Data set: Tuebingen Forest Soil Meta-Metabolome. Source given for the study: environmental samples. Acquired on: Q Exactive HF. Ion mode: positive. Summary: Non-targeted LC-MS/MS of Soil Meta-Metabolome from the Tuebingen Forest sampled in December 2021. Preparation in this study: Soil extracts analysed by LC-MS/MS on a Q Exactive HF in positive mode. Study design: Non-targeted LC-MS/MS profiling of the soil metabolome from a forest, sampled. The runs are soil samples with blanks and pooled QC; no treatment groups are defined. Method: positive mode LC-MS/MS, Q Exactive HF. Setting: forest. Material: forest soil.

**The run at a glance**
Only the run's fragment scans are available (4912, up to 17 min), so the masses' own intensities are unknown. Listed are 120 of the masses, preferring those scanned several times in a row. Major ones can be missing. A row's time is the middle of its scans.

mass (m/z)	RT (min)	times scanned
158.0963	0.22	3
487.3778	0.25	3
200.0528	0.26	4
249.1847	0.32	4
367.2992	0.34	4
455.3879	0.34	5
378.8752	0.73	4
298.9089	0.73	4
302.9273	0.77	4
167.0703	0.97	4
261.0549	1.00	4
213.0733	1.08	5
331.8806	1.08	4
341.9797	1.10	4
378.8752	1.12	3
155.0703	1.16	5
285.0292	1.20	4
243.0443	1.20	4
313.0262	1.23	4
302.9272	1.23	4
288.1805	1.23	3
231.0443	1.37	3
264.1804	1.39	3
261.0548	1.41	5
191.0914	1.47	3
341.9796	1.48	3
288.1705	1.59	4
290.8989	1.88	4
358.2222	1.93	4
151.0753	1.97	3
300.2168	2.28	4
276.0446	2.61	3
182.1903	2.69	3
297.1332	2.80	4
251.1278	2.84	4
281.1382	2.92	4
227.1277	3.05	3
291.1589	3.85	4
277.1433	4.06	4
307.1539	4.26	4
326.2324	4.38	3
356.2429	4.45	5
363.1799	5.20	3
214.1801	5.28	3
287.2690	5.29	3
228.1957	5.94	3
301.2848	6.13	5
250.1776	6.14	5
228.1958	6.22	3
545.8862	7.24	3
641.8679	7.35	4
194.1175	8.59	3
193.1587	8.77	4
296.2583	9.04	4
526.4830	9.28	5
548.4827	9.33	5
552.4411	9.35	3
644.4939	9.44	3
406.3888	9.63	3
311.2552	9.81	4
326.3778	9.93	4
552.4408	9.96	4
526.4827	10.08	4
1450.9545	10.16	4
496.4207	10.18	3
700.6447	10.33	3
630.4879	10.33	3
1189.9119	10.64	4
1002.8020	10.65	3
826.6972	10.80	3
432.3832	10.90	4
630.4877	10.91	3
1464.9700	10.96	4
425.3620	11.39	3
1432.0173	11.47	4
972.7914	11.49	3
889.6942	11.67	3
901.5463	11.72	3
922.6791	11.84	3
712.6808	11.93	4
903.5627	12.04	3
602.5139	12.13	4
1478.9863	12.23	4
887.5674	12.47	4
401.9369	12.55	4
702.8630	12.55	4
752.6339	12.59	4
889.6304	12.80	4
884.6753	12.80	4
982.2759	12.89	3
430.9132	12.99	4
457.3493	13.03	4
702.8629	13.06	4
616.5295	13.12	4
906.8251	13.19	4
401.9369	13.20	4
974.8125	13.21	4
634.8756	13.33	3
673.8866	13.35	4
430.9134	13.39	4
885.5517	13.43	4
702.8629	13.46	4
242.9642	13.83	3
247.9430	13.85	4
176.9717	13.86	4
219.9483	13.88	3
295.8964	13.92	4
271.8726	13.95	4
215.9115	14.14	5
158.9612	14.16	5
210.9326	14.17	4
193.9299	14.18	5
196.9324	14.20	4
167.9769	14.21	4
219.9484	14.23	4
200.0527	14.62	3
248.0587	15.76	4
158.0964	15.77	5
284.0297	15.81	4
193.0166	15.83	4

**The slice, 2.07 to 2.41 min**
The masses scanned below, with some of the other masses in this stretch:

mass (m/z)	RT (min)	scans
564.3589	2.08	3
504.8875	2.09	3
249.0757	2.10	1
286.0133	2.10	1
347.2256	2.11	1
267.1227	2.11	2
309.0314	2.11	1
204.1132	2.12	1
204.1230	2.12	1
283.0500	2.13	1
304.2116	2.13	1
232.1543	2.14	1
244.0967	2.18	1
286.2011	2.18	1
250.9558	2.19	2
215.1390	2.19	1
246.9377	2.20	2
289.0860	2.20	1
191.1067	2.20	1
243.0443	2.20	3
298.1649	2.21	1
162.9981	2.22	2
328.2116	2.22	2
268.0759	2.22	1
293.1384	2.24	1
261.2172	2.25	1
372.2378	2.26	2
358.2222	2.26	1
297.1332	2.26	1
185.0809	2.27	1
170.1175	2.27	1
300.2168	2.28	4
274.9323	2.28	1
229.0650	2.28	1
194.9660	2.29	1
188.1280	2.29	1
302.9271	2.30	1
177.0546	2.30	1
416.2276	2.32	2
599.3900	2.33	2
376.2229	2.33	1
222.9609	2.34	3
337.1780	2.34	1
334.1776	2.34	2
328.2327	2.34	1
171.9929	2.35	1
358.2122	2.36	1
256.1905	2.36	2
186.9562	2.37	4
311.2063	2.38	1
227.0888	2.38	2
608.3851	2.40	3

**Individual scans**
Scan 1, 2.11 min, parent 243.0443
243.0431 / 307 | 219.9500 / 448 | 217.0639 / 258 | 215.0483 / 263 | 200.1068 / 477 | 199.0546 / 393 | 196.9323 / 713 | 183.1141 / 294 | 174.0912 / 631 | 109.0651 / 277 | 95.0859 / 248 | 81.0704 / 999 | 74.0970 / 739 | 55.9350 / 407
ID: Precursor loses CO2 to 199.0546. By mass alone: 109.0651 C7H9O+, 95.0859 C7H11+, 81.0704 C6H9+.

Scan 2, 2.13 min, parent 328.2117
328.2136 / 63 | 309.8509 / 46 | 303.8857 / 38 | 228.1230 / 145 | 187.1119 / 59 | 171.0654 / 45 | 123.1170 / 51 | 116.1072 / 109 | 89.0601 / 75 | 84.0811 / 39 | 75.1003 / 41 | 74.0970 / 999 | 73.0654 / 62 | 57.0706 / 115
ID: Ion formula probably C17H30NO5+. This ion alone may not settle the call.
Peak formulas, by exact mass: 57.0706 = C4H9+; 73.0654 = C4H9O+; 74.0970 = C4H12N+; 116.1072 = C6H14NO+; 123.1170 = C9H15+; 171.0654 = C8H11O4+; 228.1230 = C11H18NO4+; 328.2136 = C17H30NO5+ (precursor)

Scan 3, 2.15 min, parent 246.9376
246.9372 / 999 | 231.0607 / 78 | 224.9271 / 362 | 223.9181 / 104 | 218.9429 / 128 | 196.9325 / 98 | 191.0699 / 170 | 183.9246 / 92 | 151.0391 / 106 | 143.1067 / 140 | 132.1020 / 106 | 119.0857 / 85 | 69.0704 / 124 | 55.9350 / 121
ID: Precursor loses CO to 218.9429.

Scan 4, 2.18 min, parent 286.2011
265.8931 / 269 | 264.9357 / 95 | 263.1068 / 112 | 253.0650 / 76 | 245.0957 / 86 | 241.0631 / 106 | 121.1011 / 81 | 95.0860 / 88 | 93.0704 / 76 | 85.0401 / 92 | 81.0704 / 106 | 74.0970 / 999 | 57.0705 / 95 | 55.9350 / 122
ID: Ion formula C15H28NO4+; adduct and structure open.
Peak formulas, by exact mass: 57.0705 = C4H9+; 81.0704 = C6H9+; 93.0704 = C7H9+; 95.0860 = C7H11+

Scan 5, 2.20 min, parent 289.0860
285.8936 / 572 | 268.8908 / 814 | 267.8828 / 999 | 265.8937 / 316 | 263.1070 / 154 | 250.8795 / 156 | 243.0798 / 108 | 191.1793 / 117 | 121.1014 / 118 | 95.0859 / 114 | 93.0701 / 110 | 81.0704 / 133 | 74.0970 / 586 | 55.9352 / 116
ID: By mass alone: 95.0859 C7H11+, 93.0701 C7H9+, 81.0704 C6H9+, 74.0970 C4H12N+.

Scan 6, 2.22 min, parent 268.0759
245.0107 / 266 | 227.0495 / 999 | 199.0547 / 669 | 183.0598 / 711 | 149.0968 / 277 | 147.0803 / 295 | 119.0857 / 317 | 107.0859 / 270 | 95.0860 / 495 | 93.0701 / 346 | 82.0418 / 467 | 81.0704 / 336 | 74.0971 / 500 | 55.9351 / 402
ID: By mass alone: 149.0968 C10H13O+, 147.0803 C10H11O+, 119.0857 C9H11+, 107.0859 C8H11+, 95.0860 C7H11+, 93.0701 C7H9+, 81.0704 C6H9+.

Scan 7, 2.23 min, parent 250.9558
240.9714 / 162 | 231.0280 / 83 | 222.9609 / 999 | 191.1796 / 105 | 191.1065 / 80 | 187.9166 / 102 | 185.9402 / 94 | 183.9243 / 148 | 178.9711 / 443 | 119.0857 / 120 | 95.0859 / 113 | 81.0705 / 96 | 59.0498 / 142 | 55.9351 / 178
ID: Precursor loses CO to 222.9609.

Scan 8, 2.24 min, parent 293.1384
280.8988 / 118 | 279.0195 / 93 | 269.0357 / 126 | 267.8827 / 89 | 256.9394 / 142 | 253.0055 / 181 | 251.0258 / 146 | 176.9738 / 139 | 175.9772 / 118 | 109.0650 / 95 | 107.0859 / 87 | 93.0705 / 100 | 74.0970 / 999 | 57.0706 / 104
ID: By mass alone: 109.0650 C7H9O+, 107.0859 C8H11+, 93.0705 C7H9+, 74.0970 C4H12N+.

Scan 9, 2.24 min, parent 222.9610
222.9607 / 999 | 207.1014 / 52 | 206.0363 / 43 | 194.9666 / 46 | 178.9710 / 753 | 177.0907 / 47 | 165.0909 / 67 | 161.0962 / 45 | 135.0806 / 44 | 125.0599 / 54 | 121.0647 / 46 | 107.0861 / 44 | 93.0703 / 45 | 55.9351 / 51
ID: Precursor loses CO2 to 178.9710.

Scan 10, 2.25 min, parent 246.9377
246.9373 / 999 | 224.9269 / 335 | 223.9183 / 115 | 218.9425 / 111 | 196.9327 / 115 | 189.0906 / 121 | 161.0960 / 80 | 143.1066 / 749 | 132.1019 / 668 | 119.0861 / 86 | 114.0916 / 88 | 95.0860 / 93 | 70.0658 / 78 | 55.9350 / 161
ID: Precursor loses CO to 218.9425.

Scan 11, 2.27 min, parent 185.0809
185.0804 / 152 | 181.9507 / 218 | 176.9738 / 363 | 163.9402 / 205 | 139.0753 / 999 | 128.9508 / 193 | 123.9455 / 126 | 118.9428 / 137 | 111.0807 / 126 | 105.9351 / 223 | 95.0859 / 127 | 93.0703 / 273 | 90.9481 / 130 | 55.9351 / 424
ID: Ion formula C9H13O4+; adduct and structure open. Much of the strong signal is not assigned to this ion.

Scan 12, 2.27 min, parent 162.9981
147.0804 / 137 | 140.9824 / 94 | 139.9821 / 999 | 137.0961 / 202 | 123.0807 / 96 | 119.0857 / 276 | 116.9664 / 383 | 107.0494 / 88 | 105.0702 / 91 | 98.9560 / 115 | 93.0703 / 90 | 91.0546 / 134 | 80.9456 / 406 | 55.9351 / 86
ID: Reads as inorganic or metal-containing ion. This scan alone may not settle the call.

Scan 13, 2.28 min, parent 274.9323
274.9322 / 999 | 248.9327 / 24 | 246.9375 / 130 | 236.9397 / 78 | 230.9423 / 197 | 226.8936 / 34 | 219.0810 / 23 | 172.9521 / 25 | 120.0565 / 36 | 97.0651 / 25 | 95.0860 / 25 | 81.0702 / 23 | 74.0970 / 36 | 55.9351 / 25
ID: Reads as inorganic or metal-containing ion.

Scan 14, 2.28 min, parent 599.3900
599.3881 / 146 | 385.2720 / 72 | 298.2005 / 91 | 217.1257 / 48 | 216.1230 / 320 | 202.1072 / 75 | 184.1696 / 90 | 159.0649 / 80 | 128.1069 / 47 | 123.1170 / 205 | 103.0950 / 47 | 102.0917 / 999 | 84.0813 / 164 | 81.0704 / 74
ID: By mass alone: 123.1170 C9H15+, 102.0917 C5H12NO+, 84.0813 C5H10N+, 81.0704 C6H9+. Possible markers: 84.0813 (lysine or pipecolate immonium).

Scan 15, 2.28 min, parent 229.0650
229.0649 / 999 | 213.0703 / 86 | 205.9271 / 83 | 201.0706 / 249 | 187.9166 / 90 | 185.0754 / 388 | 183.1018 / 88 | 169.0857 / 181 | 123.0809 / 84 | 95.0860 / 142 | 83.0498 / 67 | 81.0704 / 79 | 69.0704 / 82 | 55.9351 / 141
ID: Precursor loses CO to 201.0706, CO2 to 185.0754. By mass alone: 123.0809 C8H11O+, 95.0860 C7H11+, 83.0498 C5H7O+, 81.0704 C6H9+, 69.0704 C5H9+.

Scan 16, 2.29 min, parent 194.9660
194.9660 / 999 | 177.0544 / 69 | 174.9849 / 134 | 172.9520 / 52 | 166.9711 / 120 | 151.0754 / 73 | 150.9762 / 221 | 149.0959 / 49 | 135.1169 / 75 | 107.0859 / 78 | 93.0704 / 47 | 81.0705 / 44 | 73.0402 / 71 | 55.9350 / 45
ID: Precursor loses CO to 166.9711, CO2 to 150.9762.

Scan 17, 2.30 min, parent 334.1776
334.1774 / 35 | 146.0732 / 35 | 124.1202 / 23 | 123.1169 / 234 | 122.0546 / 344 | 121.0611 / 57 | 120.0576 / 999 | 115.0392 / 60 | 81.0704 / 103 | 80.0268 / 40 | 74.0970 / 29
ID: C16H29ClNO4+; most likely C16H28ClNO4 as [M+H]+. No structure assigned. This scan alone may not settle the call.
Chance of each structure for C16H28ClNO4 [M+H]+: CC1(C)CC(OC(=O)CCCC(=O)O)CC(C)(C)N1CCCl (in silico) 10%; not listed 90%
Peak formulas, by exact mass: 80.0268 = C2H7ClN+; 81.0704 = C6H9+; 115.0392 = C5H7O3+; 120.0576 = C5H11ClN+; 123.1169 = C9H15+; 334.1774 = C16H29ClNO4+ (precursor)

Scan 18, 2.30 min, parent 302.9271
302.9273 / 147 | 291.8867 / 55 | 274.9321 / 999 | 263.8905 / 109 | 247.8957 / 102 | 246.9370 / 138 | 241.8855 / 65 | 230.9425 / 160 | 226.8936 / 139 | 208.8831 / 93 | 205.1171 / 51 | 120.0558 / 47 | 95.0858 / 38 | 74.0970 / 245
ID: Reads as inorganic or metal-containing ion.

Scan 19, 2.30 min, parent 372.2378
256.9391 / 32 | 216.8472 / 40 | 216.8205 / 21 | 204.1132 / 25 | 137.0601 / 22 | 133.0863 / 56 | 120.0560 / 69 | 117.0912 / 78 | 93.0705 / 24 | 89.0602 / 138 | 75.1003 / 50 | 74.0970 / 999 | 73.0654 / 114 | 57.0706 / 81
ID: Ion formula C19H34NO6+; adduct and structure open.
Peak formulas, by exact mass: 57.0706 = C4H9+; 73.0654 = C4H9O+; 89.0602 = C4H9O2+; 117.0912 = C6H13O2+

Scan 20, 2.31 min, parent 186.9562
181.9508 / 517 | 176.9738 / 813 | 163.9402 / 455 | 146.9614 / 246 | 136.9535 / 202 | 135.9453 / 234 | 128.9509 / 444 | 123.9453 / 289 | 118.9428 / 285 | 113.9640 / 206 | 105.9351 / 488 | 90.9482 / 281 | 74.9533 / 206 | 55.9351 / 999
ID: Reads as inorganic or metal-containing ion.

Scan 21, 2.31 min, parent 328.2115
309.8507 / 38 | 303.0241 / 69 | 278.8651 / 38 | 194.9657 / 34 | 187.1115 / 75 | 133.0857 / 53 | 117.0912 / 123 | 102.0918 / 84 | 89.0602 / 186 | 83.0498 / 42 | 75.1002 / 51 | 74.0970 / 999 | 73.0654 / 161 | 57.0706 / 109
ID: Ion formula probably C17H30NO5+.
Peak formulas, by exact mass: 57.0706 = C4H9+; 73.0654 = C4H9O+; 83.0498 = C5H7O+; 117.0912 = C6H13O2+

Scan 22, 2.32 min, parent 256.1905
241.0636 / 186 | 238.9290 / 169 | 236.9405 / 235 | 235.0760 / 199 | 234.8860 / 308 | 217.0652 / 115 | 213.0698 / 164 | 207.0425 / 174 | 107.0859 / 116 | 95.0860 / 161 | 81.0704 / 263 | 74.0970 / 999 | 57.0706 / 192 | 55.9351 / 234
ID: Ion formula C14H26NO3+; adduct and structure open.
Peak formulas, by exact mass: 57.0706 = C4H9+; 81.0704 = C6H9+; 95.0860 = C7H11+; 107.0859 = C8H11+

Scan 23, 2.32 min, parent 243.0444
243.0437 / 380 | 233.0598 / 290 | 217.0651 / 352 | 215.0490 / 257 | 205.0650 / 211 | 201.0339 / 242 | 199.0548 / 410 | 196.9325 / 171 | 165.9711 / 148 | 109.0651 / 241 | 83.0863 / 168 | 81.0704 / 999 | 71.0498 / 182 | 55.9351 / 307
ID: Precursor loses CO to 215.0490, C2H2O to 201.0339, CO2 to 199.0548. By mass alone: 109.0651 C7H9O+, 81.0704 C6H9+.

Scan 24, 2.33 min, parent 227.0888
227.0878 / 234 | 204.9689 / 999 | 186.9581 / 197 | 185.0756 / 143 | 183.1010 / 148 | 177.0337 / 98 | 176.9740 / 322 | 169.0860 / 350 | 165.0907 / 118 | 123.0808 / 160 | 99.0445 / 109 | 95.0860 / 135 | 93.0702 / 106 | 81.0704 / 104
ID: By mass alone: 99.0445 C5H7O2+, 95.0860 C7H11+, 81.0704 C6H9+.

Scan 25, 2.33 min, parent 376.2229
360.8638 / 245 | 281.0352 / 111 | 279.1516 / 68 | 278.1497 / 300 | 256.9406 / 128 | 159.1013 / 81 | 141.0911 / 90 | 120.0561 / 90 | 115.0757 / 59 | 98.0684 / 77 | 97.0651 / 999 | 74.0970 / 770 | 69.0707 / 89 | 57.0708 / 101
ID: By mass alone: 141.0911 C8H13O2+, 120.0561 C6H6N3+, 115.0757 C6H11O2+, 97.0651 C6H9O+, 74.0970 C4H12N+. Formula candidates: C20H30N3O4+ 0.48.

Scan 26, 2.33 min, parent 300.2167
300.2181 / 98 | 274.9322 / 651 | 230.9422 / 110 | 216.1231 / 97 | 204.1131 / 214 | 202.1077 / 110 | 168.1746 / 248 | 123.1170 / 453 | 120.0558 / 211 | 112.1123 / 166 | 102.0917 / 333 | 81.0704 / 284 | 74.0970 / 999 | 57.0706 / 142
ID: Ion formula C16H30NO4+; adduct and structure open.
Peak formulas, by exact mass: 57.0706 = C4H9+; 81.0704 = C6H9+; 123.1170 = C9H15+; 168.1746 = C11H22N+; 202.1077 = C9H16NO4+ (loss of C7H14); 216.1231 = C10H18NO4+ (loss of C6H12); 300.2181 = C16H30NO4+ (precursor)

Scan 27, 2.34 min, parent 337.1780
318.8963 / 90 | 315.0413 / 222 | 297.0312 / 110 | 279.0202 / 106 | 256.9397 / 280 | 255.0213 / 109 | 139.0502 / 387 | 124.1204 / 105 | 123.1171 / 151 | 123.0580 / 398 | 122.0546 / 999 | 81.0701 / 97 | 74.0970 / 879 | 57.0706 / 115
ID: By mass alone: 123.1171 C9H15+, 81.0701 C6H9+, 74.0970 C4H12N+.

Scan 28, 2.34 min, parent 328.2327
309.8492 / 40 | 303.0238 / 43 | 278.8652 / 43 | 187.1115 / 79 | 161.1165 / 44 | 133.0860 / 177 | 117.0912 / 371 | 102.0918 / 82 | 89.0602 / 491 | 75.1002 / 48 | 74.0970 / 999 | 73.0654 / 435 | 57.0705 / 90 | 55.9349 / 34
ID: Ion formula C14H34NO7+; adduct and structure open. Likely class: Organooxygen compounds.
Peak formulas, by exact mass: 57.0705 = C4H9+; 73.0654 = C4H9O+; 89.0602 = C4H9O2+; 117.0912 = C6H13O2+

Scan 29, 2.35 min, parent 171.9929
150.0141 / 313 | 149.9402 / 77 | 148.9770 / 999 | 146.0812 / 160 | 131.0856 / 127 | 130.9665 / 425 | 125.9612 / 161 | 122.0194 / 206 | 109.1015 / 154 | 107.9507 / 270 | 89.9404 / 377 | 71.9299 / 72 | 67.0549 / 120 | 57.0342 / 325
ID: Likely iron adduct ion: FeC4H8N2O2+.

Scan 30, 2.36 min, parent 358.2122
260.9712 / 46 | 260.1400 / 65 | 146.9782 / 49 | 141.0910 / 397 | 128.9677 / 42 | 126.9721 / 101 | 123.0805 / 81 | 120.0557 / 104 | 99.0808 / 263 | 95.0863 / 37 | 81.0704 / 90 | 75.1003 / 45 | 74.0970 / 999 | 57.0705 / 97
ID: Formula candidates: C20H28N3O3+ 0.78. Top candidate: [M+H]+ of C20H27N3O3. Under C20H28N3O3+: assigned product ions: 260.1400 C14H18N3O2+, 141.0910 C8H13O2+, 123.0805 C8H11O+, 120.0557 C6H6N3+, 99.0808 C6H11O+, 81.0704 C6H9+, 74.0970 C4H12N+, 57.0705 C4H9+.

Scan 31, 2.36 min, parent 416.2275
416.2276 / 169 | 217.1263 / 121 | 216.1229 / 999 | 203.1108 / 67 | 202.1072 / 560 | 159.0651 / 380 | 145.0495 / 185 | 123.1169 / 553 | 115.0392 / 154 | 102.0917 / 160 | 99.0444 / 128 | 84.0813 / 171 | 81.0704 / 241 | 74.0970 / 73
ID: C20H34NO8+; most likely C20H33NO8 as [M+H]+. No structure assigned.
Peak formulas, by exact mass: 74.0970 = C4H12N+; 81.0704 = C6H9+; 84.0813 = C5H10N+; 99.0444 = C5H7O2+; 102.0917 = C5H12NO+; 115.0392 = C5H7O3+; 123.1169 = C9H15+; 145.0495 = C6H9O4+; 159.0651 = C7H11O4+; 202.1072 = C9H16NO4+; 216.1229 = C10H18NO4+; 416.2276 = C20H34NO8+ (precursor)

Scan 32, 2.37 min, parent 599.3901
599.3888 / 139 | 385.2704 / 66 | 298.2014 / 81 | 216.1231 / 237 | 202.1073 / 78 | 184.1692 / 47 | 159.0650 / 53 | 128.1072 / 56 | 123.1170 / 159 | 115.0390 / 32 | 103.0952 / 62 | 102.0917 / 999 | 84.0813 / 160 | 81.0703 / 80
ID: By mass alone: 128.1072 C7H14NO+, 123.1170 C9H15+, 102.0917 C5H12NO+, 84.0813 C5H10N+, 81.0703 C6H9+. Possible markers: 84.0813 (lysine or pipecolate immonium). Formula candidates: C31H55N2O9+ 0.35.

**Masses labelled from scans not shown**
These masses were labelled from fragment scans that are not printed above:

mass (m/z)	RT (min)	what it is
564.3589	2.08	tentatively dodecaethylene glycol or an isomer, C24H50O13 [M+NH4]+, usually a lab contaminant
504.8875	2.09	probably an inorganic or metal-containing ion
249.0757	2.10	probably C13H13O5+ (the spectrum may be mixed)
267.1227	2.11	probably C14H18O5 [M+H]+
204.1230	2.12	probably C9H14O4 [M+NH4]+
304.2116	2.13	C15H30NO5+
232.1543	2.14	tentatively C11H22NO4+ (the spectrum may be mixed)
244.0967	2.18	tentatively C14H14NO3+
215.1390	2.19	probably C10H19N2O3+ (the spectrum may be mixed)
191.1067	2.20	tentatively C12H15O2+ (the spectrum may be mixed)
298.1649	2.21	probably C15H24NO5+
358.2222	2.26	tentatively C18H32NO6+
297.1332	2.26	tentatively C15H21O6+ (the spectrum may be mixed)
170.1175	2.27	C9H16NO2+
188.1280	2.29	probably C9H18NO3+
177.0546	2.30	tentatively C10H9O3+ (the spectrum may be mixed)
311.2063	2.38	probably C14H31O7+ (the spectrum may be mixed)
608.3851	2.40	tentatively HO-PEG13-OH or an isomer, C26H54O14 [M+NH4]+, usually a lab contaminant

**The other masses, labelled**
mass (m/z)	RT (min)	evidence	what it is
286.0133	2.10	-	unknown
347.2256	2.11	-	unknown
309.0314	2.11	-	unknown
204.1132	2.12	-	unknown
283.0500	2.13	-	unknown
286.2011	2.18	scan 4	C15H28NO4+
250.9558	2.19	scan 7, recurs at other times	unknown (perhaps background, or a peak's tail)
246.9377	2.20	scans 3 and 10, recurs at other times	unknown (perhaps background, or a peak's tail)
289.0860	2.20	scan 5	unknown
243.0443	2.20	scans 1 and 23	unknown
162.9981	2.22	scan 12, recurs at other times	probably an inorganic or metal-containing ion (perhaps background, or a peak's tail)
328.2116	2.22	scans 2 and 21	tentatively C17H30NO5+
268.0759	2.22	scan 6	unknown
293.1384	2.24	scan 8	unknown
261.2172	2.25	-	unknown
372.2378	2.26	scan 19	C19H34NO6+
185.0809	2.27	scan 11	probably C9H13O4+ (the spectrum may be mixed)
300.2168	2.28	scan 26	C16H30NO4+
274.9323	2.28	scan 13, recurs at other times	probably an inorganic or metal-containing ion (perhaps background, or a peak's tail)
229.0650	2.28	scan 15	unknown
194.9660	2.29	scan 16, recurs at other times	unknown (perhaps background, or a peak's tail)
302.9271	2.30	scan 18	probably an inorganic or metal-containing ion
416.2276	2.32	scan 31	probably C20H33NO8 [M+H]+
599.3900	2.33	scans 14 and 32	unknown
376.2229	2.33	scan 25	unknown
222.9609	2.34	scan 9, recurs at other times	unknown (perhaps background, or a peak's tail)
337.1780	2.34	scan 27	unknown
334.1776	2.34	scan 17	probably C16H28ClNO4 [M+H]+
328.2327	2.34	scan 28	C14H34NO7+
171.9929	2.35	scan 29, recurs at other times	probably an iron adduct ion (perhaps background, or a peak's tail)
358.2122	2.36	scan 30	unknown
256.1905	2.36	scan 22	C14H26NO3+
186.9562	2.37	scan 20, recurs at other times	probably an inorganic or metal-containing ion (perhaps background, or a peak's tail)
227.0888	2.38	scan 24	unknown